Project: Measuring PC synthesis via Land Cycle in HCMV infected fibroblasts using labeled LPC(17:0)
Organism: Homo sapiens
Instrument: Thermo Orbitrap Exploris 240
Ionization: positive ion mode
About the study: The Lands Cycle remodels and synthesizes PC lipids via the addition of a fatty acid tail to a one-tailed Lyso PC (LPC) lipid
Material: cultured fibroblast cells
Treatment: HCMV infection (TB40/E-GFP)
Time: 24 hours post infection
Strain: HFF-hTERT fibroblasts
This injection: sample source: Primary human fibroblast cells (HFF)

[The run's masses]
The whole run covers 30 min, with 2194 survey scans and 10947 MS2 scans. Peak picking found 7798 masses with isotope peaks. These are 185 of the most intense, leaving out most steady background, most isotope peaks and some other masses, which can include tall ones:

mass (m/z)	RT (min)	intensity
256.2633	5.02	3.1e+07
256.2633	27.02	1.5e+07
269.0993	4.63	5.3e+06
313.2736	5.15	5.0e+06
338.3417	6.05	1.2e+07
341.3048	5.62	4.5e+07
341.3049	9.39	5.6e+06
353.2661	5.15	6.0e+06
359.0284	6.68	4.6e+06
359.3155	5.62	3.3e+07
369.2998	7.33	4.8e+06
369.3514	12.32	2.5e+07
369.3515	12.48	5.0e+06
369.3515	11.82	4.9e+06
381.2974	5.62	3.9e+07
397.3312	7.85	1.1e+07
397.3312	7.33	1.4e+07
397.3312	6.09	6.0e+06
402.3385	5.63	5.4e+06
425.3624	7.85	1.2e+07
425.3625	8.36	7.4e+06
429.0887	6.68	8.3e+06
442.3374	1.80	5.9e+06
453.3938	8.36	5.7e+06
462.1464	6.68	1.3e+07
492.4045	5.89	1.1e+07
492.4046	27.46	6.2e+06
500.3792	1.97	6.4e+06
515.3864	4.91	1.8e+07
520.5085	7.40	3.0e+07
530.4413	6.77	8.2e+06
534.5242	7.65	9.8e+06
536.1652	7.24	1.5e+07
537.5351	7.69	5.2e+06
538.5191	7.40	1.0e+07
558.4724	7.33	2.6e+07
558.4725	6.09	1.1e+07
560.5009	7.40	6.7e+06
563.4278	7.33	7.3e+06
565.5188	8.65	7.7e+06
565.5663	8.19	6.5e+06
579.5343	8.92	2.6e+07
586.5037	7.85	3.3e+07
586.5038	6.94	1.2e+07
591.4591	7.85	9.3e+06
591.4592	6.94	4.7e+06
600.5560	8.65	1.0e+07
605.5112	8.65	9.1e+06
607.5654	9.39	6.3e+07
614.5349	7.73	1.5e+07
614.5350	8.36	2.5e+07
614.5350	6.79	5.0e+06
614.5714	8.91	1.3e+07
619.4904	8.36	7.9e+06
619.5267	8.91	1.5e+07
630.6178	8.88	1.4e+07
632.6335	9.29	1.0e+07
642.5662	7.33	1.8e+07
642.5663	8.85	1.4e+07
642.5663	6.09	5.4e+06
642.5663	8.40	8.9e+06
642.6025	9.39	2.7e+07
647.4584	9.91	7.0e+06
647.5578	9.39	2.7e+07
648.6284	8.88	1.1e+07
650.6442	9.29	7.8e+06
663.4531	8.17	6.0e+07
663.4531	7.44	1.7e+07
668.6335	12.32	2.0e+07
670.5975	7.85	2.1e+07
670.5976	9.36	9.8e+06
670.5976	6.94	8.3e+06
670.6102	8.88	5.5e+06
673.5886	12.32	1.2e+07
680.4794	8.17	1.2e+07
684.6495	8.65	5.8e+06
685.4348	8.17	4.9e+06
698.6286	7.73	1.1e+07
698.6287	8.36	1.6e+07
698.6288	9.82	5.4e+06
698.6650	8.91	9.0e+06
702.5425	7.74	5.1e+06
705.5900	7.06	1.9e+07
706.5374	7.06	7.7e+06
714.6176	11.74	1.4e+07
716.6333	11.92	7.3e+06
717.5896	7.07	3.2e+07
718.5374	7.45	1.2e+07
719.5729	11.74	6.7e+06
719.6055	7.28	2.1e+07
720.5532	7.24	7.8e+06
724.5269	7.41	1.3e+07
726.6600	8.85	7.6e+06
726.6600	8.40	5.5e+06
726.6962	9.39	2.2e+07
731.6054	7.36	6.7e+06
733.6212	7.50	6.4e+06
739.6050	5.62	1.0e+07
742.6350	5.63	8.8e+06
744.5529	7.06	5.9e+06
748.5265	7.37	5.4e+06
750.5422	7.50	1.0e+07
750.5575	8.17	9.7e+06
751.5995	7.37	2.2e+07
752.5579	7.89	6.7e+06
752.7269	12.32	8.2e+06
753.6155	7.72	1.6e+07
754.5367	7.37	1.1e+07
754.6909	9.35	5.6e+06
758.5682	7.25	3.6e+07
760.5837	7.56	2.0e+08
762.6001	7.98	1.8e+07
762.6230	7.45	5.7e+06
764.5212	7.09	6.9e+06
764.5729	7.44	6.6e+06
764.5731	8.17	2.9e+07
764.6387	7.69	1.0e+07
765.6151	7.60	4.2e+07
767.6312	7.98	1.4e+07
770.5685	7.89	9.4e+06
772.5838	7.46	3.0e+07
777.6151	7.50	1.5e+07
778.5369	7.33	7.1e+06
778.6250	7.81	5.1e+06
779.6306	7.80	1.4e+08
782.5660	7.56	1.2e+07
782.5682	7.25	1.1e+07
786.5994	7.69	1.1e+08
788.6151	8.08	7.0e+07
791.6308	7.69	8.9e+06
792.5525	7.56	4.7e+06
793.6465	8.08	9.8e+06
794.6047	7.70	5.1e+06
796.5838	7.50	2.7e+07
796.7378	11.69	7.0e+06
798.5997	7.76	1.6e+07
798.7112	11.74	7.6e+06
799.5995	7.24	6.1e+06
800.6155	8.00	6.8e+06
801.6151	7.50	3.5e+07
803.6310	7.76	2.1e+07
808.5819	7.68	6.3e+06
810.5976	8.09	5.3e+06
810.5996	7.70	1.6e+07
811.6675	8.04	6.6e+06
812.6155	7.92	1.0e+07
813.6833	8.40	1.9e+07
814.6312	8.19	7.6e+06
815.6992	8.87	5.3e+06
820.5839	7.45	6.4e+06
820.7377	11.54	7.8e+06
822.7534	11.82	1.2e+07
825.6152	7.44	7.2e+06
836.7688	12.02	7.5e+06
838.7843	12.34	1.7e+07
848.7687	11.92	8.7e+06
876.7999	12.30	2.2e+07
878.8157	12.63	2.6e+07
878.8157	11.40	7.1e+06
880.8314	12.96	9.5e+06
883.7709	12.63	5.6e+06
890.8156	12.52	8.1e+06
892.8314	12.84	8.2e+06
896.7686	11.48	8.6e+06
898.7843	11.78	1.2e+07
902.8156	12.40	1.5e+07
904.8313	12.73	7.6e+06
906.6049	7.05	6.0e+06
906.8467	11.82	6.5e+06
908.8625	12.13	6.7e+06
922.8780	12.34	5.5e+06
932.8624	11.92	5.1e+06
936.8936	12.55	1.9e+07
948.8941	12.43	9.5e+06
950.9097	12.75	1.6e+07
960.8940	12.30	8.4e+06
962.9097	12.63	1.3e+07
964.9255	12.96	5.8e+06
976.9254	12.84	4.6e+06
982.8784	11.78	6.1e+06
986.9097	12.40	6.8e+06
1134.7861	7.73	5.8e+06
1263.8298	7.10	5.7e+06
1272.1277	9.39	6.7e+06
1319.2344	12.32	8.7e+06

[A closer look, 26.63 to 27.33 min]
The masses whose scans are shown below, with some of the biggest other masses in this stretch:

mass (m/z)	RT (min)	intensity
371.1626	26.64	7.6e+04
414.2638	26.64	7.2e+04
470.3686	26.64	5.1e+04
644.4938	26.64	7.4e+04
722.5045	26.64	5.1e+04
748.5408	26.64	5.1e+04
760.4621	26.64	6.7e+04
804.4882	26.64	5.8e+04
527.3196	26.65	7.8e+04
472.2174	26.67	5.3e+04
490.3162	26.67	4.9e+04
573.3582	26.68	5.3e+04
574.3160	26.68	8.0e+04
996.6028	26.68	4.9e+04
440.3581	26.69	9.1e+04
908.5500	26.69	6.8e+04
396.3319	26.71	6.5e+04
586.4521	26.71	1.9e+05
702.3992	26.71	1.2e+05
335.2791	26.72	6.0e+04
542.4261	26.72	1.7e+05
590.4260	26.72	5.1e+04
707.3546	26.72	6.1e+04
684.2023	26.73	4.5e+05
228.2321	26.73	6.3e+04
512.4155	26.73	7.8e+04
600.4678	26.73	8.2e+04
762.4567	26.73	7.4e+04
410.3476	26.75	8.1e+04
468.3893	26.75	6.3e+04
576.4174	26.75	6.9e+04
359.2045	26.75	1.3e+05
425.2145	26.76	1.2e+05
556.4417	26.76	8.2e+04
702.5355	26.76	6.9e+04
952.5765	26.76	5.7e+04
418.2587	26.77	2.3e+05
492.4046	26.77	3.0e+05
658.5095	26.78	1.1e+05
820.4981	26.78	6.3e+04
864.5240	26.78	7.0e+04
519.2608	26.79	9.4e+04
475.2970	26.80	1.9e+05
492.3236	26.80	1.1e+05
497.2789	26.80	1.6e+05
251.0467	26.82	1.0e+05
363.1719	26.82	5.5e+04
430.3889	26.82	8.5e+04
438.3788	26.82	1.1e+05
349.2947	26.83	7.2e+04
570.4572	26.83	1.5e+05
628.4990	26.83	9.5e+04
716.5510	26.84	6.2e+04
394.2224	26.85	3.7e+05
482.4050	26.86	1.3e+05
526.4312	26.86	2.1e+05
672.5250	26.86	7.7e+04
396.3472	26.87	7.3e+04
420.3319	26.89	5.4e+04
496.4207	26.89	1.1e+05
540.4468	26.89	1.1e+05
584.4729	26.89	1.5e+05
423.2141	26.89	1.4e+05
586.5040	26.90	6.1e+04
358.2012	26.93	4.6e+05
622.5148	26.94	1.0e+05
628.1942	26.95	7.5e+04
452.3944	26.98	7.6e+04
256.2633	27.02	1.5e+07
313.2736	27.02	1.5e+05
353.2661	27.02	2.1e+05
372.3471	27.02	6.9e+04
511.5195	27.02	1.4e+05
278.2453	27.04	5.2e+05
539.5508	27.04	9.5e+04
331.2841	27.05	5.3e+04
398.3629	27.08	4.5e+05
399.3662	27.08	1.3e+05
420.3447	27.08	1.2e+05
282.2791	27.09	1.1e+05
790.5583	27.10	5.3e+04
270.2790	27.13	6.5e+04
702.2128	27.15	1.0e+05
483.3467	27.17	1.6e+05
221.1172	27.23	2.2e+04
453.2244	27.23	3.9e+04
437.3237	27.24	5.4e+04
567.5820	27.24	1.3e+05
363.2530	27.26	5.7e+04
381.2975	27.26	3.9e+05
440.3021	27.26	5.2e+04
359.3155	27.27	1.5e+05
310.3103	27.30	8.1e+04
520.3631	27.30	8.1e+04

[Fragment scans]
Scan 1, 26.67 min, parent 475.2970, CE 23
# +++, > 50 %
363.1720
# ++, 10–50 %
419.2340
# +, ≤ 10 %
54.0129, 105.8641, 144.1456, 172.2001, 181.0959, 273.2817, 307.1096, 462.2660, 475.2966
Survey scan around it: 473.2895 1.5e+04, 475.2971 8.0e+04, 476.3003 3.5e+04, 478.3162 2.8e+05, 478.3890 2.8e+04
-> Tentatively bis(2,4-ditert-butylphenyl) hydrogen phosphate, CC(C)(C)c1ccc(OP(=O)(O)Oc2ccc(C(C)(C)C)cc2C(C)(C)C)c(C(C)(C)C)c1 (C28H43O4P, [M+H]+). (p = 0.54).
Peaks: 307.1096 = C16H20O4P+ (loss of C12H24); 363.1720 = C20H28O4P+ (loss of C8H16); 419.2340 = C24H36O4P+ (loss of C4H8); 475.2966 = C28H44O4P+ (precursor)
Chance of each structure for C28H43O4P [M+H]+: 54% bis(2,4-ditert-butylphenyl) hydrogen phosphate, CC(C)(C)c1ccc(OP(=O)(O)Oc2ccc(C(C)(C)C)cc2C(C)(C)C)c(C(C)(C)C)c1; 46% other

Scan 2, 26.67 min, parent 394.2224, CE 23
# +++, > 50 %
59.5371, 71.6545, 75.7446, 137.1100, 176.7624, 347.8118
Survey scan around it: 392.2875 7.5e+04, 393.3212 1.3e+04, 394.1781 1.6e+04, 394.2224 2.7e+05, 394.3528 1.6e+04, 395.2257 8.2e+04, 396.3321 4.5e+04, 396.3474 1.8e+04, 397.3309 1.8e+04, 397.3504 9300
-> Ion formula probably C21H32NO6+. This ion alone may not settle the call. Some main peaks are unassigned, so the spectrum may be mixed.

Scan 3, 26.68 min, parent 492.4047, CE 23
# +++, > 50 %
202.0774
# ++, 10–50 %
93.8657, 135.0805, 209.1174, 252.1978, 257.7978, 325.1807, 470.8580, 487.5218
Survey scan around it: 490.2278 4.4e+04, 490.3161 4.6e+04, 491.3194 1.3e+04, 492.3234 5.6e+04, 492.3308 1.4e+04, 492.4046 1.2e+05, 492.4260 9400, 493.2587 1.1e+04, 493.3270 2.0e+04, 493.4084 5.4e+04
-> Ion formula probably C30H54NO4+. A better scan would help confirm this.

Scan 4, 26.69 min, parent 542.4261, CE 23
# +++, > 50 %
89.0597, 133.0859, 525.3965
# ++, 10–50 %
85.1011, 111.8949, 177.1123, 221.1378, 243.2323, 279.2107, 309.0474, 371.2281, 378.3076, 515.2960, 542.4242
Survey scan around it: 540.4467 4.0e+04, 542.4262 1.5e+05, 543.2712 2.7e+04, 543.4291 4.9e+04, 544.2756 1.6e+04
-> Tentatively CCCCCCCCCCCOCCOCCOCCOCCOCCOCCOCCOCCO or a related isomer (C27H56O9, [M+NH4]+). (p = 0.51). Likely class: Organooxygen compounds.
Peaks: 85.1011 = C6H13+; 89.0597 = C4H9O2+; 133.0859 = C6H13O3+; 177.1123 = C8H17O4+; 221.1378 = C10H21O5+; 243.2323 = C15H31O2+; 279.2107 = C21H27+; 371.2281 = C16H35O9+ (loss of C11H25N); 542.4242 = C27H60NO9+ (precursor)
Chance of each structure for C27H56O9 [M+NH4]+: 30% CCCCCCCCCCCOCCOCCOCCOCCOCCOCCOCCOCCO; 70% other

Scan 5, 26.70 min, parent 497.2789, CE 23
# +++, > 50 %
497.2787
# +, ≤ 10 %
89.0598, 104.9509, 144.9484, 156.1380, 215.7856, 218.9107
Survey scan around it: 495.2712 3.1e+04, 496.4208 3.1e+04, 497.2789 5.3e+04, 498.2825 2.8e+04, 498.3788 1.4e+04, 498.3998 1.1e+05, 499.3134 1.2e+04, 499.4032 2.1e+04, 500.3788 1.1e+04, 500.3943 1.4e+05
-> Appears at about the same time as scan 1, and together they fit one molecule, C28H43O4P, as [M+H]+ there and [M+Na]+ here. That would make the ion C28H43NaO4P+.

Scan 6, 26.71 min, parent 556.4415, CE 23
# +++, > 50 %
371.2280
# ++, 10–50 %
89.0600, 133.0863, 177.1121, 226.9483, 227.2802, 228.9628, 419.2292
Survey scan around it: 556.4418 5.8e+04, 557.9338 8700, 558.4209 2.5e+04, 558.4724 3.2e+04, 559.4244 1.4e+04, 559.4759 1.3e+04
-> Tentatively Octaethylene glycol monododecyl ether, CCCCCCCCCCCCOCCOCCOCCOCCOCCOCCOCCOCCO or a related isomer (C28H58O9, [M+NH4]+). (p = 0.62). Likely class: Organooxygen compounds.
Peaks: 89.0600 = C4H9O2+; 133.0863 = C6H13O3+; 177.1121 = C8H17O4+; 371.2280 = C16H35O9+ (loss of C12H27N)

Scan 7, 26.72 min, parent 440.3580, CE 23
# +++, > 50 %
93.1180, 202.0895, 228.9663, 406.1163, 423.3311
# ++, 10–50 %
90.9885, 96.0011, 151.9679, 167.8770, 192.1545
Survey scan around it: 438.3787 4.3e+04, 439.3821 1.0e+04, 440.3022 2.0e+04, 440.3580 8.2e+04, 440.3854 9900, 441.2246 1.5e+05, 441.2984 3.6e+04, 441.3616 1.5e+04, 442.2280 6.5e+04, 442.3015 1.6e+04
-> Ion formula probably C22H50NO7+. A better scan would help confirm this. Some main peaks are unassigned, so the spectrum may be mixed.

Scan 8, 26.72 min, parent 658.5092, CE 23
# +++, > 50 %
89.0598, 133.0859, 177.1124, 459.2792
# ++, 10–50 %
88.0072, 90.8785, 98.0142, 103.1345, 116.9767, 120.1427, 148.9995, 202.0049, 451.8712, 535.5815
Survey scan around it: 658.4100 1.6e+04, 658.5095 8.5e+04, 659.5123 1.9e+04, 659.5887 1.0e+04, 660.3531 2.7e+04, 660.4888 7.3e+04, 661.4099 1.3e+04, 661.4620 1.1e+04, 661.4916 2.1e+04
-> Likely formula C33H68O11 ([M+NH4]+, ion C33H72NO11+). A better scan would help confirm this. (p = 0.85).
Peaks: 89.0598 = C4H9O2+; 133.0859 = C6H13O3+; 177.1124 = C8H17O4+; 459.2792 = C20H43O11+ (loss of C13H29N)
Chance of each structure for C33H68O11 [M+NH4]+: 11% CCCCCCCCCCCC(C)OCCOCCOCCOCCOCCOCCOCCOCCOCCOCCO; 9% C13-Alcohol-10-ethoxylate, CCCCCCCCCCCCCOCCOCCOCCOCCOCCOCCOCCOCCOCCOCCO; 80% other

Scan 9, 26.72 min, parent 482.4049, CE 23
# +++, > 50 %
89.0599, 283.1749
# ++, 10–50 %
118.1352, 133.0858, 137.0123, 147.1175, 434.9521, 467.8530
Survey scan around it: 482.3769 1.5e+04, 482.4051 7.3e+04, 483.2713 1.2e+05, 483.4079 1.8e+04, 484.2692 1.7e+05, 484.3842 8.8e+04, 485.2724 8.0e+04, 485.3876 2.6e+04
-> Likely formula C25H52O7 ([M+NH4]+, ion C25H56NO7+). (p = 0.93).
Peaks: 147.1175 = C11H15+; 283.1749 = C12H27O7+ (loss of C13H29N)
Chance of each structure for C25H52O7 [M+NH4]+: 25% CCCCCCCCCCCCCOCCOCCOCCOCCOCCOCCO; 5% CCCCCCCCCCCC(C)OCCOCCOCCOCCOCCOCCO (in silico); 70% other

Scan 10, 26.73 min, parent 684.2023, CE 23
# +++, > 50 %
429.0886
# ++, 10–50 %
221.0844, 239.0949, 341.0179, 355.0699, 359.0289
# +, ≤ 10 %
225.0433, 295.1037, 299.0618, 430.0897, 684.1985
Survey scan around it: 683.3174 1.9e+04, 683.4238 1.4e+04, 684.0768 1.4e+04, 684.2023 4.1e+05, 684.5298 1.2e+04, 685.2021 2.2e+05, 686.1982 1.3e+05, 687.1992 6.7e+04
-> Reads as siloxane background ion. (p = 0.95)

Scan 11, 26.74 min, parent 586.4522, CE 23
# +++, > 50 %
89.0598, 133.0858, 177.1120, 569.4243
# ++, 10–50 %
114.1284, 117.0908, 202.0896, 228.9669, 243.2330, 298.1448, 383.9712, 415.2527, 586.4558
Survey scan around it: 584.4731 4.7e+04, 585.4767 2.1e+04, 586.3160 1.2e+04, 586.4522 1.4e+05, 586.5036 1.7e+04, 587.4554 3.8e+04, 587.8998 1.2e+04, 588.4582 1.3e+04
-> Tentatively CCCCCCCCCCCOCCOCCOCCOCCOCCOCCOCCOCCOCCO or a related isomer (C29H60O10, [M+NH4]+). (p = 0.51). Likely class: Organooxygen compounds.
Peaks: 89.0598 = C4H9O2+; 117.0908 = C6H13O2+; 133.0858 = C6H13O3+; 177.1120 = C8H17O4+; 415.2527 = C18H39O10+ (loss of C11H25N); 569.4243 = C29H61O10+ (loss of NH3); 586.4558 = C29H64NO10+ (precursor)

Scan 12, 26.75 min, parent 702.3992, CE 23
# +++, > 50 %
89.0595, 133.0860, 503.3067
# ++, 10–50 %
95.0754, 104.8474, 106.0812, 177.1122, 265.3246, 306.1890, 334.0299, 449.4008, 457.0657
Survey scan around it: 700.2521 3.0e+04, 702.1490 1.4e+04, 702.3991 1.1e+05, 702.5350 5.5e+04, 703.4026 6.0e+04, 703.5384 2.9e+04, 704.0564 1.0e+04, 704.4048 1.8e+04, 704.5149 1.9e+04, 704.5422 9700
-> No formula scored well. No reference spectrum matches.

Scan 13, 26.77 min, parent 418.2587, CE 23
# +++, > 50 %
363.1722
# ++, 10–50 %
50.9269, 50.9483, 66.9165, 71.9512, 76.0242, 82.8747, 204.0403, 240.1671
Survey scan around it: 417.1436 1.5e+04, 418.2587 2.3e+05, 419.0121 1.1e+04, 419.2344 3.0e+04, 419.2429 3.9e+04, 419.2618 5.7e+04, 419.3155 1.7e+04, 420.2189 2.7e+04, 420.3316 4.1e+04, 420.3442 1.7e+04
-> Ion formula probably C24H36NO5+. A better scan would help confirm this. Some main peaks are unassigned, so the spectrum may be mixed.

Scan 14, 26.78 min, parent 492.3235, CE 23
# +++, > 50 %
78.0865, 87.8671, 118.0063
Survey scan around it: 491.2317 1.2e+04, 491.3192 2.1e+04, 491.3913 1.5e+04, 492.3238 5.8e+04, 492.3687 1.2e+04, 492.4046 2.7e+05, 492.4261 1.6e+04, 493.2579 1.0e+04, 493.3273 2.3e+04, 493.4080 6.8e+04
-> Ion formula probably C28H47NO4P+. This ion alone may not settle the call. The spectrum may be mixed.

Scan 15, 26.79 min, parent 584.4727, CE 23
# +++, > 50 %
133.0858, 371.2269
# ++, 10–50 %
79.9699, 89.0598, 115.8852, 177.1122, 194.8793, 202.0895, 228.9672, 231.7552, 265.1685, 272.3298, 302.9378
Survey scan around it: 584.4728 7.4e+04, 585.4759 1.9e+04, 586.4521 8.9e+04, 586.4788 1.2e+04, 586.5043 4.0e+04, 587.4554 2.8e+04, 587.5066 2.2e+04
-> Tentatively CCCCCCCCCCCCCCOCCOCCOCCOCCOCCOCCOCCOCCO or a related isomer (C30H62O9, [M+NH4]+). (p = 0.55). Likely class: Organooxygen compounds. A better scan would help confirm this.
Peaks: 89.0598 = C4H9O2+; 133.0858 = C6H13O3+; 177.1122 = C8H17O4+; 371.2269 = C16H35O9+

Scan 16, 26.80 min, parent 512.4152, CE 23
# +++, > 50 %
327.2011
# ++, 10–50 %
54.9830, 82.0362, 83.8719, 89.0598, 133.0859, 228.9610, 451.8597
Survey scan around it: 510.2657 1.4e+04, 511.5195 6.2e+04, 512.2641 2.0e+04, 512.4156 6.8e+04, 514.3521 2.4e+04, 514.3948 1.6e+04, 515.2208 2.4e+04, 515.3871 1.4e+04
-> Likely formula C26H54O8 ([M+NH4]+, ion C26H58NO8+). (p = 0.71). Likely class: Organooxygen compounds.
Peaks: 89.0598 = C4H9O2+; 133.0859 = C6H13O3+; 327.2011 = C14H31O8+ (loss of C12H27N)
Chance of each structure for C26H54O8 [M+NH4]+: 15% Dodecylheptaglycol, CCCCCCCCCCCCOCCOCCOCCOCCOCCOCCOCCO; 4% CCCCCCCCCCC(C)OCCOCCOCCOCCOCCOCCOCCO (in silico); 81% other

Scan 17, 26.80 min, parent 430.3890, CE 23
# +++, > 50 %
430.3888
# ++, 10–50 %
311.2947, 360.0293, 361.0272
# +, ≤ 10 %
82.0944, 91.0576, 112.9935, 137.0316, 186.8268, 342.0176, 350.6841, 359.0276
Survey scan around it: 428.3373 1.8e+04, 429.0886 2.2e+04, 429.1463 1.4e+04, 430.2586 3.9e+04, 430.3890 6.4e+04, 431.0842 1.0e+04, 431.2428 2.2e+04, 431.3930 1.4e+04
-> Ion formula probably C25H52NO4+.

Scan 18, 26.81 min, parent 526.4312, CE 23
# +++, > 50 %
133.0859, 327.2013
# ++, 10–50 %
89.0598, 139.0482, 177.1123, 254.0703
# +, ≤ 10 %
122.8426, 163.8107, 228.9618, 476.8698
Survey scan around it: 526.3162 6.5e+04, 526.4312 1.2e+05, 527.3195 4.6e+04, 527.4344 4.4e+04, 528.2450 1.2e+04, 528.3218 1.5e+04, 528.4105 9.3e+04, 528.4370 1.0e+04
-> Likely formula C27H56O8 ([M+NH4]+, ion C27H60NO8+). (p = 0.94).
Peaks: 327.2013 = C14H31O8+ (loss of C13H29N)
Chance of each structure for C27H56O8 [M+NH4]+: 19% CCCCCCCCCCCCCOCCOCCOCCOCCOCCOCCOCCO; 10% CCCCCCCCCCCC(C)OCCOCCOCCOCCOCCOCCOCCO (in silico); 71% other

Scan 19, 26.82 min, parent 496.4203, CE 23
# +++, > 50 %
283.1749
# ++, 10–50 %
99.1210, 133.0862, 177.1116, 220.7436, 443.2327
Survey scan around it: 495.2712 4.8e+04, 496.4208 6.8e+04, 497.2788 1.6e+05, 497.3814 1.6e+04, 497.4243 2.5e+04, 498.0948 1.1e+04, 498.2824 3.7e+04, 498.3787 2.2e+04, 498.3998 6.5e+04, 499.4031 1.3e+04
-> Likely formula C26H54O7 ([M+NH4]+, ion C26H58NO7+). (p = 0.82). Likely class: Organooxygen compounds.
Peaks: 283.1749 = C12H27O7+
Chance of each structure for C26H54O7 [M+NH4]+: 46% 3,6,9,12,15,18-Hexaoxadotriacontan-1-ol, CCCCCCCCCCCCCCOCCOCCOCCOCCOCCOCCO; 4% CCCCCCCOCCOCCOCCOCCOCCOCCOCCCCCCC; 4% CCCCCCCCCCOCCOCCOCCOCCOCCOCCCCCCO; 4% CCCCCCCCCCOCCOCCOCCOCCOCCOCCOCCCC; 42% other

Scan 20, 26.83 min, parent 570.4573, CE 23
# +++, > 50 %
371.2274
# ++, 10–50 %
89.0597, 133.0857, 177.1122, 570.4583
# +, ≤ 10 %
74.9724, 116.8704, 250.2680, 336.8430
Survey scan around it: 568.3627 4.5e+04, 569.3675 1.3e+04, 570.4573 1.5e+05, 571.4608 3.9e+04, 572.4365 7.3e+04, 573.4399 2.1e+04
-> Likely formula C29H60O9 ([M+NH4]+, ion C29H64NO9+). (p = 0.92).
Peaks: 89.0597 = C4H9O2+; 133.0857 = C6H13O3+; 177.1122 = C8H17O4+; 371.2274 = C16H35O9+ (loss of C13H29N); 570.4583 = C29H64NO9+ (precursor)
Chance of each structure for C29H60O9 [M+NH4]+: 23% CCCCCCCCCCCC(C)OCCOCCOCCOCCOCCOCCOCCOCCO; 6% CCCCCCCCCCCCCOCCOCCOCCOCCOCCOCCOCCOCCO; 3% CCCCCCC(CCCCCC)OCCOCCOCCOCCOCCOCCOCCOCCO (in silico); 68% other

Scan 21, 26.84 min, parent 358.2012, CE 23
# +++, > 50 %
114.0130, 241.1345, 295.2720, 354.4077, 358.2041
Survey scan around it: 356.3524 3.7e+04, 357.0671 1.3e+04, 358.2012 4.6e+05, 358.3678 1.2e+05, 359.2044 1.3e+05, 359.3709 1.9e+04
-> Ion formula probably C21H28NO4+. A better scan would help confirm this.

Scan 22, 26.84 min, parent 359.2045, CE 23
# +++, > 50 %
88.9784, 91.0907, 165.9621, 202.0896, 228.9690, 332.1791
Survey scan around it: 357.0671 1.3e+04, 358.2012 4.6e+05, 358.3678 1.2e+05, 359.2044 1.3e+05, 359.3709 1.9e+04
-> Ion formula probably C21H28NO4+. The selected precursor is its M+1 isotope peak.

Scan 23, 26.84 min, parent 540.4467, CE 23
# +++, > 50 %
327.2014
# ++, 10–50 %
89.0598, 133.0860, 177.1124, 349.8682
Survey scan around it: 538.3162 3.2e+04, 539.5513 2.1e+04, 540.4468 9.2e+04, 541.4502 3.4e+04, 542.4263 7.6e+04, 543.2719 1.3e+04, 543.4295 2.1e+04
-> Ion formula probably C28H62NO8+. (p = 0.68).
Peaks: 327.2014 = C14H31O8+
Chance of each structure for C28H58O8 [M+NH4]+: 43% CCCCCCCCCCCCCCOCCOCCOCCOCCOCCOCCOCCO; 57% other

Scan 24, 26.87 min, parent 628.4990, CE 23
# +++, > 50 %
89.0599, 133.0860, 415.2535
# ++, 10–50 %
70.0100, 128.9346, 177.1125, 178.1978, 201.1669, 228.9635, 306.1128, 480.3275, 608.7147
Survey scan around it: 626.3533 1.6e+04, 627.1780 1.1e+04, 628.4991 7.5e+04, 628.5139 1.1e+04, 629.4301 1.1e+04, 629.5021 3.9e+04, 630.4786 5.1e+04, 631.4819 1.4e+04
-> Tentatively CCCCCCCCCCCCCCOCCOCCOCCOCCOCCOCCOCCOCCOCCO or a related isomer (C32H66O10, [M+NH4]+). (p = 0.51). Likely class: Organooxygen compounds.
Peaks: 89.0599 = C4H9O2+; 133.0860 = C6H13O3+; 177.1125 = C8H17O4+; 415.2535 = C18H39O10+
Chance of each structure for C32H66O10 [M+NH4]+: 42% CCCCCCCCCCCCCCOCCOCCOCCOCCOCCOCCOCCOCCOCCO; 58% other

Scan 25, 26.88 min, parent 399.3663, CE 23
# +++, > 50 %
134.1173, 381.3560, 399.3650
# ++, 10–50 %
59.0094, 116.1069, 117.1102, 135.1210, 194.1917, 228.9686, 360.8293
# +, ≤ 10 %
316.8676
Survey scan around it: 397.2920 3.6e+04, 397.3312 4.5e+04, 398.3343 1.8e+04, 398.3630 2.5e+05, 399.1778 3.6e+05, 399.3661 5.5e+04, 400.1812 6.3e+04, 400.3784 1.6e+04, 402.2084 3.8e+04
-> Composition C24H48NO3+; not identified further. The selected precursor is its M+1 isotope peak. The spectrum may be mixed.

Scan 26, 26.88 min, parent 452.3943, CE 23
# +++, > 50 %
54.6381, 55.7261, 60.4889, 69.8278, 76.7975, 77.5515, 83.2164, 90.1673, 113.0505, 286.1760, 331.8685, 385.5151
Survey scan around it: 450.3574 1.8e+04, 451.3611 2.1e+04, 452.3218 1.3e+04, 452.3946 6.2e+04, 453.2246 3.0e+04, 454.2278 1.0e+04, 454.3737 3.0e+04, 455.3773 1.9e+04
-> Ion formula probably C24H54NO6+. A better scan would help confirm this. Some main peaks are unassigned, so the spectrum may be mixed.

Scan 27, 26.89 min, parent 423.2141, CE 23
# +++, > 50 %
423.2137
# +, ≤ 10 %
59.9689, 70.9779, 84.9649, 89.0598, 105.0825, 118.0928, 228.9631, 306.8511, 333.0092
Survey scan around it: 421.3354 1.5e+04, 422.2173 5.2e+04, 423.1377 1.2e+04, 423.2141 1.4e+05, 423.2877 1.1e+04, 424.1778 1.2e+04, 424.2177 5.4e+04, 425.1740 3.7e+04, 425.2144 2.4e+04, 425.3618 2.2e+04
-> Ion formula probably C24H32NaO5+. This ion alone may not settle the call.

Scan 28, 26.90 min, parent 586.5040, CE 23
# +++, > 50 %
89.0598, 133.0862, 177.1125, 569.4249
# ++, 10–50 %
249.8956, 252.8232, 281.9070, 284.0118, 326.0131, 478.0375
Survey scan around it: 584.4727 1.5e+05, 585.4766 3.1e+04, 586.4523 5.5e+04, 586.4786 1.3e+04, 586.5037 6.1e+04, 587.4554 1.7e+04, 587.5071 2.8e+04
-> Ion formula probably C34H68NO6+. A better scan would help confirm this. The spectrum may be mixed.

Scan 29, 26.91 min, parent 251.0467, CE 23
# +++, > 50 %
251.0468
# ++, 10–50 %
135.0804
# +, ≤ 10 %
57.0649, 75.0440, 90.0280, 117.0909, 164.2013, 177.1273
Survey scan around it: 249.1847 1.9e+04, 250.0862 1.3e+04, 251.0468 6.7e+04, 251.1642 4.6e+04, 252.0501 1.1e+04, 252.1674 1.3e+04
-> Candidate ion formulas, none certain: C12H12O4P+, score 0.58. The first would be C12H11O4P as [M+H]+. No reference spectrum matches.

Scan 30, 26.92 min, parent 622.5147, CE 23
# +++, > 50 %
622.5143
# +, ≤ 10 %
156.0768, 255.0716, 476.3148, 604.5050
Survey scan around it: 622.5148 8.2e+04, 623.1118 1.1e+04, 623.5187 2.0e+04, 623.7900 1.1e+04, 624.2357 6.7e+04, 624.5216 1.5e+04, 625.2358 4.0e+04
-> Reads as inorganic or metal-containing ion. A better scan would help confirm this. (p = 0.78)

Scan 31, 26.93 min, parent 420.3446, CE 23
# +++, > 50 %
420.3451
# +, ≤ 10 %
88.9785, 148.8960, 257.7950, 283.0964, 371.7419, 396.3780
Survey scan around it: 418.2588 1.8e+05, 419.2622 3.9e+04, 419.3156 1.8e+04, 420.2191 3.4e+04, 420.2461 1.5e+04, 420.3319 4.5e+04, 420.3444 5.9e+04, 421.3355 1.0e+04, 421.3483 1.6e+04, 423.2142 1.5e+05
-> Composition C24H47NNaO3+; not identified further. This ion alone may not settle the call. The spectrum may be mixed.

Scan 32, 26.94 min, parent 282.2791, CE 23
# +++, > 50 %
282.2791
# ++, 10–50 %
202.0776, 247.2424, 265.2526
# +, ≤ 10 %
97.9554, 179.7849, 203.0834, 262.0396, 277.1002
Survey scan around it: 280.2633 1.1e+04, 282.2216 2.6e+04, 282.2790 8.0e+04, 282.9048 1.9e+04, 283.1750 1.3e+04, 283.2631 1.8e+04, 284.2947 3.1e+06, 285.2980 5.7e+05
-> Ion formula probably C18H36NO+.

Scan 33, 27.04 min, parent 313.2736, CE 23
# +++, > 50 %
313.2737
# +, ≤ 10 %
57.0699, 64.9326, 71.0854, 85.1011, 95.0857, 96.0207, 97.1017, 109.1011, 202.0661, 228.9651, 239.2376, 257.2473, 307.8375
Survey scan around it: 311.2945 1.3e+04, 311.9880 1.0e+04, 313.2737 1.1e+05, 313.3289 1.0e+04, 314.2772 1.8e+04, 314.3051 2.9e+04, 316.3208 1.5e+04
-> Tentatively the lipid MG 16:0 (C19H38O4, [M+H-H2O]+). (p = 0.60).
Peaks: 57.0699 = C4H9+; 71.0854 = C5H11+; 85.1011 = C6H13+; 95.0857 = C7H11+; 97.1017 = C7H13+; 109.1011 = C8H13+; 239.2376 = C16H31O+ (loss of C3H6O2); 257.2473 = C16H33O2+ (loss of C3H4O); 313.2737 = C19H37O3+ (precursor)

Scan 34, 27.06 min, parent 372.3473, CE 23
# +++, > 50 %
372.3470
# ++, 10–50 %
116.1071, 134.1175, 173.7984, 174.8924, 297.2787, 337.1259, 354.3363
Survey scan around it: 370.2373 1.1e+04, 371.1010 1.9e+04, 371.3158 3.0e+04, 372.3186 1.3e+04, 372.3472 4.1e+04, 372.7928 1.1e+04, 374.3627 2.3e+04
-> Composition C22H46NO3+; not identified further. (p = 0.95).
Peaks: 116.1071 = C6H14NO+; 134.1175 = C6H16NO2+; 297.2787 = C19H37O2+ (loss of C3H9NO); 354.3363 = C22H44NO2+ (loss of H2O); 372.3470 = C22H46NO3+ (precursor)
Chance of each structure for C22H45NO3 [M+H]+: 14% N,N-bis(1-hydroxypropan-2-yl)hexadecanamide, CCCCCCCCCCCCCCCC(=O)N(C(C)CO)C(C)CO; 7% N,N-bis(3-hydroxypropyl)hexadecanamide, CCCCCCCCCCCCCCCC(=O)N(CCCO)CCCO; 7% N,N-bis(2-hydroxypropyl)hexadecanamide, CCCCCCCCCCCCCCCC(=O)N(CC(C)O)CC(C)O; 72% other

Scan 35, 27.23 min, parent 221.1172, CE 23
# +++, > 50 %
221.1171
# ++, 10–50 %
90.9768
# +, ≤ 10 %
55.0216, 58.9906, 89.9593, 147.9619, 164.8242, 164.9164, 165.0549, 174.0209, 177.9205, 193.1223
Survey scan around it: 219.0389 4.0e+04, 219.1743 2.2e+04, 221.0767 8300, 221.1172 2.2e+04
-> Ion formula probably C13H17O3+. Possibly formed in the source.

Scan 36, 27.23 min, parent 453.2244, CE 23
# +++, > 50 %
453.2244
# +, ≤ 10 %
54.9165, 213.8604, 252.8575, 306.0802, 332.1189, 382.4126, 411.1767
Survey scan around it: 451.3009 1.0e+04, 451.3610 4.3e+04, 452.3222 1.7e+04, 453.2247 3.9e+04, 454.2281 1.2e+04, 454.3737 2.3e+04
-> Ion formula probably C25H34NaO6+.

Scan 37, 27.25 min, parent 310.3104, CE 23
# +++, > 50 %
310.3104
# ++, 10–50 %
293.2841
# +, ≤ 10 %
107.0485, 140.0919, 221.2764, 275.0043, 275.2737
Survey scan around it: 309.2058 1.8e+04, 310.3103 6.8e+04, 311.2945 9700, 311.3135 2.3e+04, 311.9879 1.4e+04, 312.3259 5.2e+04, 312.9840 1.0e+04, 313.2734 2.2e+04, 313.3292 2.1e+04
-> Composition C20H40NO+; not identified further. (p = 0.93).
Peaks: 275.2737 = C20H35+ (loss of H2O + NH3); 293.2841 = C20H37O+ (loss of NH3); 310.3104 = C20H40NO+ (precursor)

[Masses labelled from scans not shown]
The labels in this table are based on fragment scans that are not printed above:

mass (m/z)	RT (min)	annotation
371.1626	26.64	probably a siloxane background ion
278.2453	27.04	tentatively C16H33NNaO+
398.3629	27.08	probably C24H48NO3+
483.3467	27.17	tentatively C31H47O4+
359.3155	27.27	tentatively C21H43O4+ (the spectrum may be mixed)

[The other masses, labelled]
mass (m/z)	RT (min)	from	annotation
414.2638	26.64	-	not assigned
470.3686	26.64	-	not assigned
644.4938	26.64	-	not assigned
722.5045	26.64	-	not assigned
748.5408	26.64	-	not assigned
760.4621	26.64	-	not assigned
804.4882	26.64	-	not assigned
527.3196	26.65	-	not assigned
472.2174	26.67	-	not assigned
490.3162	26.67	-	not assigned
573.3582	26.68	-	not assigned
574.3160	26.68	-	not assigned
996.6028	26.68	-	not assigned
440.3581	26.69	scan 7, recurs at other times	tentatively C22H50NO7+ (the spectrum may be mixed) (perhaps background, or a peak's tail)
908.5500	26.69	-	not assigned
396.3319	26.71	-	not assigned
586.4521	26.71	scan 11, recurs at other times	tentatively CCCCCCCCCCCOCCOCCOCCOCCOCCOCCOCCOCCOCCO or an isomer, C29H60O10 [M+NH4]+, usually a lab contaminant (perhaps background, or a peak's tail)
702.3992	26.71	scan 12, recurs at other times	not assigned (perhaps background, or a peak's tail)
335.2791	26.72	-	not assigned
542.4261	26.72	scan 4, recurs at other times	tentatively CCCCCCCCCCCOCCOCCOCCOCCOCCOCCOCCOCCO or an isomer, C27H56O9 [M+NH4]+, usually a lab contaminant (perhaps background, or a peak's tail)
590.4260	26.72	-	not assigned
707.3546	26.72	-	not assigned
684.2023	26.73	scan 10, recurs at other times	probably a siloxane background ion (perhaps background, or a peak's tail)
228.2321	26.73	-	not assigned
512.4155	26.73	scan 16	probably C26H54O8 [M+NH4]+
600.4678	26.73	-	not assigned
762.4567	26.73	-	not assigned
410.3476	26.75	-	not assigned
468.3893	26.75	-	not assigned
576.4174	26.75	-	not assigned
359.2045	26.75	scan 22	perhaps an isotope peak of C21H28NO4+
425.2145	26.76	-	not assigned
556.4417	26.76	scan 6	tentatively Octaethylene glycol monododecyl ether or an isomer, C28H58O9 [M+NH4]+, usually a lab contaminant
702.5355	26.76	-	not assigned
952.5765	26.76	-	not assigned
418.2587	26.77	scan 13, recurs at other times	tentatively C24H36NO5+ (the spectrum may be mixed) (perhaps background, or a peak's tail)
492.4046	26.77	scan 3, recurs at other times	tentatively C30H54NO4+ (perhaps background, or a peak's tail)
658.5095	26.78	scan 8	probably C33H68O11 [M+NH4]+
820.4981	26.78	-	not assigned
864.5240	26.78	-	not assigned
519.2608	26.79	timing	probably [M+2Na-H]+ of the molecule that gives 475.2970 (C28H43O4P), usually a lab contaminant
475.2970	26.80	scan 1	tentatively bis(2,4-ditert-butylphenyl) hydrogen phosphate, C28H43O4P [M+H]+, usually a lab contaminant
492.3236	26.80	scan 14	tentatively C28H47NO4P+ (the spectrum may be mixed)
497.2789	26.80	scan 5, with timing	probably [M+Na]+ of the molecule that gives 475.2970 (C28H43O4P), usually a lab contaminant
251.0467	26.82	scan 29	not assigned
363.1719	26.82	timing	probably an in-source fragment of the molecule that gives 475.2970 (C28H43O4P), usually a lab contaminant
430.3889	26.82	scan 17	tentatively C25H52NO4+
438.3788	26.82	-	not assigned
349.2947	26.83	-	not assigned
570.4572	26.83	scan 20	probably C29H60O9 [M+NH4]+
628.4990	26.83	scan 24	tentatively CCCCCCCCCCCCCCOCCOCCOCCOCCOCCOCCOCCOCCOCCO or an isomer, C32H66O10 [M+NH4]+, usually a lab contaminant
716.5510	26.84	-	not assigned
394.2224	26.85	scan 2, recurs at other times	tentatively C21H32NO6+ (the spectrum may be mixed) (perhaps background, or a peak's tail)
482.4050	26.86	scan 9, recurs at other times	probably C25H52O7 [M+NH4]+ (perhaps background, or a peak's tail)
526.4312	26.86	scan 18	probably C27H56O8 [M+NH4]+
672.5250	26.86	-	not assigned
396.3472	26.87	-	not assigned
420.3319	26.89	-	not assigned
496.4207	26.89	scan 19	probably C26H54O7 [M+NH4]+
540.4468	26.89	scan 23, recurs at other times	tentatively C28H62NO8+ (perhaps background, or a peak's tail)
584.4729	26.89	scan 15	tentatively CCCCCCCCCCCCCCOCCOCCOCCOCCOCCOCCOCCOCCO or an isomer, C30H62O9 [M+NH4]+, usually a lab contaminant
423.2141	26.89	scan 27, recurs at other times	tentatively C24H32NaO5+ (perhaps background, or a peak's tail)
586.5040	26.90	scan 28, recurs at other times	tentatively C34H68NO6+ (the spectrum may be mixed) (perhaps background, or a peak's tail)
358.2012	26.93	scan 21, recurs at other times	tentatively C21H28NO4+ (perhaps background, or a peak's tail)
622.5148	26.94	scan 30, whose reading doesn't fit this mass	not assigned
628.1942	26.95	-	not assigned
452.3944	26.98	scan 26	tentatively C24H54NO6+ (the spectrum may be mixed)
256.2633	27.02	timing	probably [M+H]+ of the molecule that gives 278.2453 (tentatively C16H33NO)
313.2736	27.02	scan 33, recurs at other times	tentatively MG 16:0, C19H38O4 [M+H-H2O]+ (perhaps background, or a peak's tail)
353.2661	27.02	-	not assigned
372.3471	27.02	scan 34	C22H46NO3+
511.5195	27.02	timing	probably [2M+H]+ of the molecule that gives 278.2453 (tentatively C16H33NO)
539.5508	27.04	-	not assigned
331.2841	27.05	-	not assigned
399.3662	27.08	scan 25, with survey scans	probably an isotope peak of 398.3629
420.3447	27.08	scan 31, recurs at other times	probably C24H47NNaO3+ (the spectrum may be mixed) (perhaps background, or a peak's tail)
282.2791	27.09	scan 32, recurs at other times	tentatively C18H36NO+ (perhaps background, or a peak's tail)
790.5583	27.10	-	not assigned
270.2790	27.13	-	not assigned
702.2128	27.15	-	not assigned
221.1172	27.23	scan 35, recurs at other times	tentatively C13H17O3+ (perhaps background, or a peak's tail)
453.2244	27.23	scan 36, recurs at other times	tentatively C25H34NaO6+ (perhaps background, or a peak's tail)
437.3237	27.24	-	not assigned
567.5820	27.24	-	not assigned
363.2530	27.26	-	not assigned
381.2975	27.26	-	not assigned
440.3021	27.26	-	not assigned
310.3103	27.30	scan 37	C20H40NO+
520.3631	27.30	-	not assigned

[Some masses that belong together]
- At 26.80 min, 4 masses probably come from one molecule, tentatively bis(2,4-ditert-butylphenyl) hydrogen phosphate (C28H43O4P), usually a lab contaminant: 475.2970 [M+H]+, 497.2789 [M+Na]+, 519.2608 [M+2Na-H]+ and 363.1719 fragment.
- At 27.04 min, 3 masses probably come from one molecule, C16H33NO: 278.2453 [M+Na]+, 256.2633 [M+H]+ and 511.5195 [2M+H]+.